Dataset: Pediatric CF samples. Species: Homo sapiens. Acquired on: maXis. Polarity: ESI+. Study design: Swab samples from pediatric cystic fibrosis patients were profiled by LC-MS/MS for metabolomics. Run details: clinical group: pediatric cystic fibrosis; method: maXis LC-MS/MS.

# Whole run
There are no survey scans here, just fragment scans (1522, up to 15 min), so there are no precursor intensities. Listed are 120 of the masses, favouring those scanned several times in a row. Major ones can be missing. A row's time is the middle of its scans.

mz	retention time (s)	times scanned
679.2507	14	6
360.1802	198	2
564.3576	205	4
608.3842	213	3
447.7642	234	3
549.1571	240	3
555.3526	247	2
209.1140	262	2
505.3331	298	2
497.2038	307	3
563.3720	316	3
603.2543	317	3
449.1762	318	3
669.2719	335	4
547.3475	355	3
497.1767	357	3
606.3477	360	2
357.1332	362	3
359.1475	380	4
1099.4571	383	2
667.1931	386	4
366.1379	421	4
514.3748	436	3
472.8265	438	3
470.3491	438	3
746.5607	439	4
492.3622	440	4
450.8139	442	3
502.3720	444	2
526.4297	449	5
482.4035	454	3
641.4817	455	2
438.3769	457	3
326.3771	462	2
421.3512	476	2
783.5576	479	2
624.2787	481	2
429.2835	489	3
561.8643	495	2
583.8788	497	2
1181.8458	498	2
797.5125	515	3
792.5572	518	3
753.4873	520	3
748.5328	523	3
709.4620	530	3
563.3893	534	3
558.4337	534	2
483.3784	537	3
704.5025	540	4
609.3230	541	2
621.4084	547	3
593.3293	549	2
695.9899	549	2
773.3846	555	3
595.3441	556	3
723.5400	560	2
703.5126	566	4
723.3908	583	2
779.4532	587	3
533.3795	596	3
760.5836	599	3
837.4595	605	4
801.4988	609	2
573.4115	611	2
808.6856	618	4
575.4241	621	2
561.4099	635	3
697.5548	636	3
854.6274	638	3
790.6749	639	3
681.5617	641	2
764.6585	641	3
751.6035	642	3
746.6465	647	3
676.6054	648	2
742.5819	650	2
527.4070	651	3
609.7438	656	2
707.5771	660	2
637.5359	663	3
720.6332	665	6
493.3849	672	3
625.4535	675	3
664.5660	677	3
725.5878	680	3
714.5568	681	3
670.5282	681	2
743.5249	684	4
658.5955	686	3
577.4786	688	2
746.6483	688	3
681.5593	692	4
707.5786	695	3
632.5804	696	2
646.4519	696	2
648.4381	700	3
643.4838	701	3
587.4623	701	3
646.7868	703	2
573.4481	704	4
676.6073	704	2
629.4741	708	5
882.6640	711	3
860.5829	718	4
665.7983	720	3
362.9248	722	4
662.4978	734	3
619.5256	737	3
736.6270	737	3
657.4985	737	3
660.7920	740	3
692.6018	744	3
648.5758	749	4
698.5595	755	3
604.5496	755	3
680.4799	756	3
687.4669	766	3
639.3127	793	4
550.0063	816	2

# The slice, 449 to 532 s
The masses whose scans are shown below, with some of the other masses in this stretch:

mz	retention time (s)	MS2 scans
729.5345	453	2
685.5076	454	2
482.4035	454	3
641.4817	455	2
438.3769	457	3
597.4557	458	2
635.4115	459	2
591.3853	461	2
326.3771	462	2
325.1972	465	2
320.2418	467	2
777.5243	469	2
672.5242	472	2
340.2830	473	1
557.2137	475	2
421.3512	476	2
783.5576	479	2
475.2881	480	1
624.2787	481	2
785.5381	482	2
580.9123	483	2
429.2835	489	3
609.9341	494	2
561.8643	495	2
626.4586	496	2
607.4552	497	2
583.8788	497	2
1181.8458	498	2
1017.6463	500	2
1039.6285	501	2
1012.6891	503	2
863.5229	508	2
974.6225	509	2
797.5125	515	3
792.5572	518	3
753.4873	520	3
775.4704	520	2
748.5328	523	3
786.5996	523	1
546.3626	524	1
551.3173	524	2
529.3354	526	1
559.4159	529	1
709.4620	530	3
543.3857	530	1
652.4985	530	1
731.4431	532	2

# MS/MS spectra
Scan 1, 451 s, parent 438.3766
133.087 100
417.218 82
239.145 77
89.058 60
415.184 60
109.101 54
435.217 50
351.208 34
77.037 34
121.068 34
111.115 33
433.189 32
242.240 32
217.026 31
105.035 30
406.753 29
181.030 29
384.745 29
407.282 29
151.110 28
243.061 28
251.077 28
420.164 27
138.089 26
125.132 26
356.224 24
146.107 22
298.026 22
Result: Best ion formula, uncertain: C23H52NO6+. A better scan would help confirm this. Some main peaks are unassigned, so the spectrum may be mixed.

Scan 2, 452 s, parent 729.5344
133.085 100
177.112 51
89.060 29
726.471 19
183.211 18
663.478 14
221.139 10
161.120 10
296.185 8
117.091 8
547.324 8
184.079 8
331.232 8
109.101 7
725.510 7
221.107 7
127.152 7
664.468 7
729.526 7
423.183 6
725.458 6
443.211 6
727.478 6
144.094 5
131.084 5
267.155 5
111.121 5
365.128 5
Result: Likely formula C37H76O13 ([M+H]+, ion C37H77O13+). Estimated probability 0.74. Likely class: Organooxygen compounds.
Peak formulas, by exact mass: 89.060 C4H9O2+ | 109.101 C8H13+ | 117.091 C6H13O2+ | 133.085 C6H13O3+ | 177.112 C8H17O4+ | 183.211 C13H27+ | 365.128 C11H25O13+ | 729.526 C37H77O13+ precursor
Candidates for C37H76O13 [M+H]+, with the chance of each: CCCCCCCCCCCCCOCCOCCOCCOCCOCCOCCOCCOCCOCCOCCOCCOCCO: 20% | CC(C)CCCCCCCCCCOCCOCCOCCOCCOCCOCCOCCOCCOCCOCCOCCOCCO: 3% | none of these: 77%

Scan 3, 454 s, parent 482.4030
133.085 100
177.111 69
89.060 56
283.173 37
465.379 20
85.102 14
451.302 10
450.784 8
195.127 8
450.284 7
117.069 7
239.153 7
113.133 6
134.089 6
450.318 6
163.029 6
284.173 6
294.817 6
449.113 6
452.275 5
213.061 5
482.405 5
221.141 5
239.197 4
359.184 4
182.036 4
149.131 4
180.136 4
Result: Likely formula C25H52O7 ([M+NH4]+, ion C25H56NO7+). Estimated probability 0.94.
Peak formulas, by exact mass: 113.133 C8H17+ | 117.069 C9H9+ | 149.131 C11H17+ | 283.173 C12H27O7+ | 465.379 C25H53O7+ (NH3 lost) | 482.405 C25H56NO7+ precursor

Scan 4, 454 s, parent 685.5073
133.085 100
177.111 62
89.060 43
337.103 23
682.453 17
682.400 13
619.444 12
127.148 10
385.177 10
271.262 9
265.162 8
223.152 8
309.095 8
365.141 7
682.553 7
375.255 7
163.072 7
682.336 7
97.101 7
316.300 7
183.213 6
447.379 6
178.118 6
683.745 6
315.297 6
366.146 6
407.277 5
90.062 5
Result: Best ion formula, uncertain: C35H73O12+. Estimated probability 0.57. Likely class: Organooxygen compounds.
Peak formulas, by exact mass: 89.060 C4H9O2+ | 97.101 C7H13+ | 127.148 C9H19+ | 133.085 C6H13O3+ | 177.111 C8H17O4+ | 271.262 C17H35O2+
Candidates for C35H72O12 [M+H]+, with the chance of each: CCCCCCCCCCCCCOCCOCCOCCOCCOCCOCCOCCOCCOCCOCCOCCO: 13% | CC(C)CCCCCCCCCCOCCOCCOCCOCCOCCOCCOCCOCCOCCOCCOCCO: 4% | none of these: 83%

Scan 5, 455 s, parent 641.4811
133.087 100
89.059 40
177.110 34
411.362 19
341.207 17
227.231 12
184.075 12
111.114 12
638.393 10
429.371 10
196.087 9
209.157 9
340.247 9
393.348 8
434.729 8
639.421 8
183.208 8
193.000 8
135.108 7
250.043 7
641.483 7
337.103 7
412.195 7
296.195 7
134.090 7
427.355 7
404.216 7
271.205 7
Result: Best ion formula, uncertain: C33H69O11+. A better scan would help confirm this.

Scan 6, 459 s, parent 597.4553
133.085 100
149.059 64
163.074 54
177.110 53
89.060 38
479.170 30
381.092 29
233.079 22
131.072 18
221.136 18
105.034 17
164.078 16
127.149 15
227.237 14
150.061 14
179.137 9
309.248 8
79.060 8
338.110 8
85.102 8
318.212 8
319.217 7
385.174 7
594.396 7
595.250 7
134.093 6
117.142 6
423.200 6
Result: Best ion formula, uncertain: C31H65O10+.

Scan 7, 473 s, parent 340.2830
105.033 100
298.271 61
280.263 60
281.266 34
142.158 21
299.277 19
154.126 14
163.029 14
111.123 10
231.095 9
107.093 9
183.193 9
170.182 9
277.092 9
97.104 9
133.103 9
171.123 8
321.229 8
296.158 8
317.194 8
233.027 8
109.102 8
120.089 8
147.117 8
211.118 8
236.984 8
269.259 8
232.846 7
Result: Ion formula C20H38NO3+; adduct and structure open. Estimated probability 0.92.
Peak formulas, by exact mass: 105.033 C7H5O+ | 142.158 C9H20N+ | 147.117 C11H15+ | 280.263 C18H34NO+ (C2H4O2 lost)

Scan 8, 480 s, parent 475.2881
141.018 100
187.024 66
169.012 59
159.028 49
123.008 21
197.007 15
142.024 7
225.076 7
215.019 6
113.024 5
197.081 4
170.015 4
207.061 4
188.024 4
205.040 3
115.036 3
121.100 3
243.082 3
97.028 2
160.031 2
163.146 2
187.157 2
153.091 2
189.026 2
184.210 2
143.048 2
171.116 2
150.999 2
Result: Ion formula C24H43O9+; adduct and structure open. Estimated probability 0.96. Likely class: Carboxylic acids and derivatives.
Peak formulas, by exact mass: 113.024 C5H5O3+ | 141.018 C6H5O4+ | 159.028 C6H7O5+ | 169.012 C7H5O5+ | 187.024 C7H7O6+ | 197.007 C8H5O6+ | 225.076 C11H13O5+

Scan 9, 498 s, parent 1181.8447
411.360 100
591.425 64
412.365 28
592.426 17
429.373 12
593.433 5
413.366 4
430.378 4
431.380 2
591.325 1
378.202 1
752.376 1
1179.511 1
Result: Ion formula C70H117O14+; adduct and structure open. Estimated probability 0.92.
Peak formulas, by exact mass: 411.360 C29H47O+ | 429.373 C29H49O2+

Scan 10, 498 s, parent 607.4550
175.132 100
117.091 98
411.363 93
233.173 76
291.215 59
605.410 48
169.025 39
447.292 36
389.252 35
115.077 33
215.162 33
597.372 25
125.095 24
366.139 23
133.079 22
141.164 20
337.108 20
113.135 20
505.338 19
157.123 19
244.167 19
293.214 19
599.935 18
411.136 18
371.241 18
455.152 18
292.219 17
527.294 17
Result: Ion formula C36H63O7+; adduct and structure open. Estimated probability 0.90.
Peak formulas, by exact mass: 117.091 C6H13O2+ | 125.095 C8H13O+ | 141.164 C10H21+ | 157.123 C9H17O2+ | 175.132 C9H19O3+ | 233.173 C12H25O4+ | 291.215 C15H31O5+ | 371.241 C20H35O6+ | 389.252 C20H37O7+ | 411.363 C29H47O+

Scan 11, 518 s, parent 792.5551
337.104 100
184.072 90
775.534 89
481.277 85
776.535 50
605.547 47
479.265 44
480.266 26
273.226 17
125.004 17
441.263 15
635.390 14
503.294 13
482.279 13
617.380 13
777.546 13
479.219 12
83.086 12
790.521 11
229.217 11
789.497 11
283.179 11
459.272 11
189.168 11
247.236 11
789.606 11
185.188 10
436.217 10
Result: Precursor ion composition C45H79NO8P+; no structure assigned.
Peak formulas, by exact mass: 83.086 C6H11+ | 184.072 C5H15NO4P+ | 337.104 C13H22O8P+ | 441.263 C27H37O5+ | 479.219 C25H36O7P+ | 605.547 C39H73O4+ | 617.380 C35H56NO6P+• | 635.390 C35H58NO7P+• | 776.535 C45H77O8P+•

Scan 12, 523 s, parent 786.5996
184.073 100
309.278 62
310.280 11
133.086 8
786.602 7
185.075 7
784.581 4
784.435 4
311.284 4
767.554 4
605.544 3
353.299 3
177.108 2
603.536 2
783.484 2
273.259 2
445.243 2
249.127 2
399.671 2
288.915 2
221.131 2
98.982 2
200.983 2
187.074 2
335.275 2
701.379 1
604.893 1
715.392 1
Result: PC 36:2, C44H84NO8P, [M+H]+; phosphatidylcholine by its class-specific fragments.
Peak formulas, by exact mass: 184.073 C5H15NO4P+ | 309.278 C20H37O2+ | 786.602 C44H85NO8P+ precursor

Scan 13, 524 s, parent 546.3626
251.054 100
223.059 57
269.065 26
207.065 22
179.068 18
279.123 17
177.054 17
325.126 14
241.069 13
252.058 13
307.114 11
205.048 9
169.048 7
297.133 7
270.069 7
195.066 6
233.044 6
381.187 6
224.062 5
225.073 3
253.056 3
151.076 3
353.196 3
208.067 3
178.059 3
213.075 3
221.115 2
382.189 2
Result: Likely formula C28H48O9 ([M+NH4]+, ion C28H52NO9+). Estimated probability 0.87.
Peak formulas, by exact mass: 169.048 C8H9O4+ | 177.054 C10H9O3+ | 195.066 C10H11O4+ | 205.048 C11H9O4+ | 207.065 C11H11O4+ | 223.059 C11H11O5+ | 233.044 C12H9O5+ | 241.069 C11H13O6+ | 251.054 C12H11O6+ | 269.065 C12H13O7+ | 279.123 C15H19O5+ | 297.133 C15H21O6+

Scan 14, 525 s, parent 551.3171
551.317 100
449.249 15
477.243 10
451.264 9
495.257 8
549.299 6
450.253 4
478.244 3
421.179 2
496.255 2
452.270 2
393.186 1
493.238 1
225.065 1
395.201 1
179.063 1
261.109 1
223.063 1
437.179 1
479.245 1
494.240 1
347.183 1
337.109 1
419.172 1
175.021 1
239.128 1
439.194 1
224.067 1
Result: Appears at about the same time as scan 13, and the two masses fit one molecule, C28H48O9, as [M+NH4]+ there and [M+Na]+ here. The ion is then C28H48NaO9+.
Peak formulas, by exact mass: 175.021 C4H8NaO6+ | 239.128 C13H19O4+ | 261.109 C13H18NaO4+ | 347.183 C18H28NaO5+ | 393.186 C19H30NaO7+ | 395.201 C19H32NaO7+ | 437.179 C20H30NaO9+ | 439.194 C20H32NaO9+ | 449.249 C23H38NaO7+ | 451.264 C23H40NaO7+ | 477.243 C24H38NaO8+ (C4H10O lost) | 493.238 C24H38NaO9+ (C4H10 lost) | 495.257 C24H40NaO9+ (C4H8 lost) | 551.317 C28H48NaO9+ precursor

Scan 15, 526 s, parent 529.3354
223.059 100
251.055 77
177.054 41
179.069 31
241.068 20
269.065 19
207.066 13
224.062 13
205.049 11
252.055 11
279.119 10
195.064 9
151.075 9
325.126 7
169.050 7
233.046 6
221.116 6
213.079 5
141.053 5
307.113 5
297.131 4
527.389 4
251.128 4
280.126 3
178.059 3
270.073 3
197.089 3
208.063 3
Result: Elutes with scan 13, and the two masses fit one molecule, C28H48O9, as [M+NH4]+ there and [M+H]+ here. So this ion is probably C28H49O9+.
Peak formulas, by exact mass: 151.075 C9H11O2+ | 169.050 C8H9O4+ | 177.054 C10H9O3+ | 179.069 C10H11O3+ | 195.064 C10H11O4+ | 205.049 C11H9O4+ | 207.066 C11H11O4+ | 221.116 C13H17O3+ | 223.059 C11H11O5+ | 251.055 C12H11O6+ | 269.065 C12H13O7+

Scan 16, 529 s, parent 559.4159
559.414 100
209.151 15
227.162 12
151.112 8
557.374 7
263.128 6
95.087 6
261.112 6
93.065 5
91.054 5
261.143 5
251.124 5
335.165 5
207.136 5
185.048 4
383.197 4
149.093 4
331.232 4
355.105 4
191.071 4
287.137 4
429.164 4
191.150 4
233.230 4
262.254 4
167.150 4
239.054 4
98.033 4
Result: Fragments with one fitting formula: 151.112 C10H15O+, 91.054 C7H7+. Possible markers: 91.054 (benzyl or tropylium). Formula: undetermined. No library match.

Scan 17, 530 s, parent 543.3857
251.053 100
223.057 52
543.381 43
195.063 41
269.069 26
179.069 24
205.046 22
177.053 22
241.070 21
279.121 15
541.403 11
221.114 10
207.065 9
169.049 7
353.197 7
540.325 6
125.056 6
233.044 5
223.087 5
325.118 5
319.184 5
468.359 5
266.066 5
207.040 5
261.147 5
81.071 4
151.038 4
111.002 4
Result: Best ion formula, uncertain: C28H56NaO8+. This ion alone may not settle the call.

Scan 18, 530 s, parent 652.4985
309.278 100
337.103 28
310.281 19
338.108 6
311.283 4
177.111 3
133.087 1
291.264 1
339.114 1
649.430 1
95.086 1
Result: [M+NH4]+ of C34H66O10; a weak lead is CCCCCCCCC=CCCCCCCCC(=O)OCCOCCOCCOCCOCCOCCOCCOCCO or something close to it. Estimated probability 0.59. Likely class: Fatty Acyls.
Peak formulas, by exact mass: 309.278 C20H37O2+

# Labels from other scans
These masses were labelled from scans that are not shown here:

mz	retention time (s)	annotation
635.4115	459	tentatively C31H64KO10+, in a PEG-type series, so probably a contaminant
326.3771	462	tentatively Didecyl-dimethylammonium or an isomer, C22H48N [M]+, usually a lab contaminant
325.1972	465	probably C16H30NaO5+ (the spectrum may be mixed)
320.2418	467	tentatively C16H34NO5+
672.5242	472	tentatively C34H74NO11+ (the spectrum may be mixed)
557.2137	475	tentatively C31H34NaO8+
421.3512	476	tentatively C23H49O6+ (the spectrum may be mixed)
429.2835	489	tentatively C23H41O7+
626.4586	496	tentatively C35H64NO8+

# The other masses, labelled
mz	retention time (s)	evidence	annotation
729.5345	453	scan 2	probably C37H76O13 [M+H]+
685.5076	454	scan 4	tentatively C35H73O12+
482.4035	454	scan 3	probably C25H52O7 [M+NH4]+
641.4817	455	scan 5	tentatively C33H69O11+
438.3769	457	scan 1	tentatively C23H52NO6+ (the spectrum may be mixed)
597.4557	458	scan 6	tentatively C31H65O10+
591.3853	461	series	likely an ethoxylated polymer, in a series with steps of C2H4O
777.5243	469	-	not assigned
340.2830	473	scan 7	C20H38NO3+
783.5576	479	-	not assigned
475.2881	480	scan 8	C24H43O9+
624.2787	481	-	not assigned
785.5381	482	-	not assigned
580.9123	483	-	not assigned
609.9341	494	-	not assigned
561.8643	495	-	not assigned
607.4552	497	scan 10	C36H63O7+
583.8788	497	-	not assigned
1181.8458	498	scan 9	C70H117O14+
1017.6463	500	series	likely an ethoxylated polymer, in a series with steps of C2H4O
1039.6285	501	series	likely an ethoxylated polymer, in a series with steps of C2H4O
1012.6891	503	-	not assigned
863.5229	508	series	likely an ethoxylated polymer, in a series with steps of C2H4O
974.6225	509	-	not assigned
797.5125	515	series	likely an ethoxylated polymer, in a series with steps of C2H4O
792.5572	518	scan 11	C45H79NO8P+
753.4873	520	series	likely an ethoxylated polymer, in a series with steps of C2H4O
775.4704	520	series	likely an ethoxylated polymer, in a series with steps of C2H4O
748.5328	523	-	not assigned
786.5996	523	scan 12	PC 36:2, C44H84NO8P [M+H]+
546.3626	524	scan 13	probably C28H48O9 [M+NH4]+
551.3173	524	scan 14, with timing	probably [M+Na]+ of the molecule that gives 546.3626 (C28H48O9)
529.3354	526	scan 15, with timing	probably [M+H]+ of the molecule that gives 546.3626 (C28H48O9)
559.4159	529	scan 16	not assigned
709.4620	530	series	likely an ethoxylated polymer, in a series with steps of C2H4O
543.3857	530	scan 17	tentatively C28H56NaO8+
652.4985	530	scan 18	tentatively CCCCCCCCC=CCCCCCCCC(=O)OCCOCCOCCOCCOCCOCCOCCOCCO or an isomer, C34H66O10 [M+NH4]+, usually a lab contaminant
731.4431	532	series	likely an ethoxylated polymer, in a series with steps of C2H4O

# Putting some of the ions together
- At 524 s, 3 masses probably come from one molecule, C28H48O9: 546.3626 [M+NH4]+, 529.3354 [M+H]+ and 551.3173 [M+Na]+.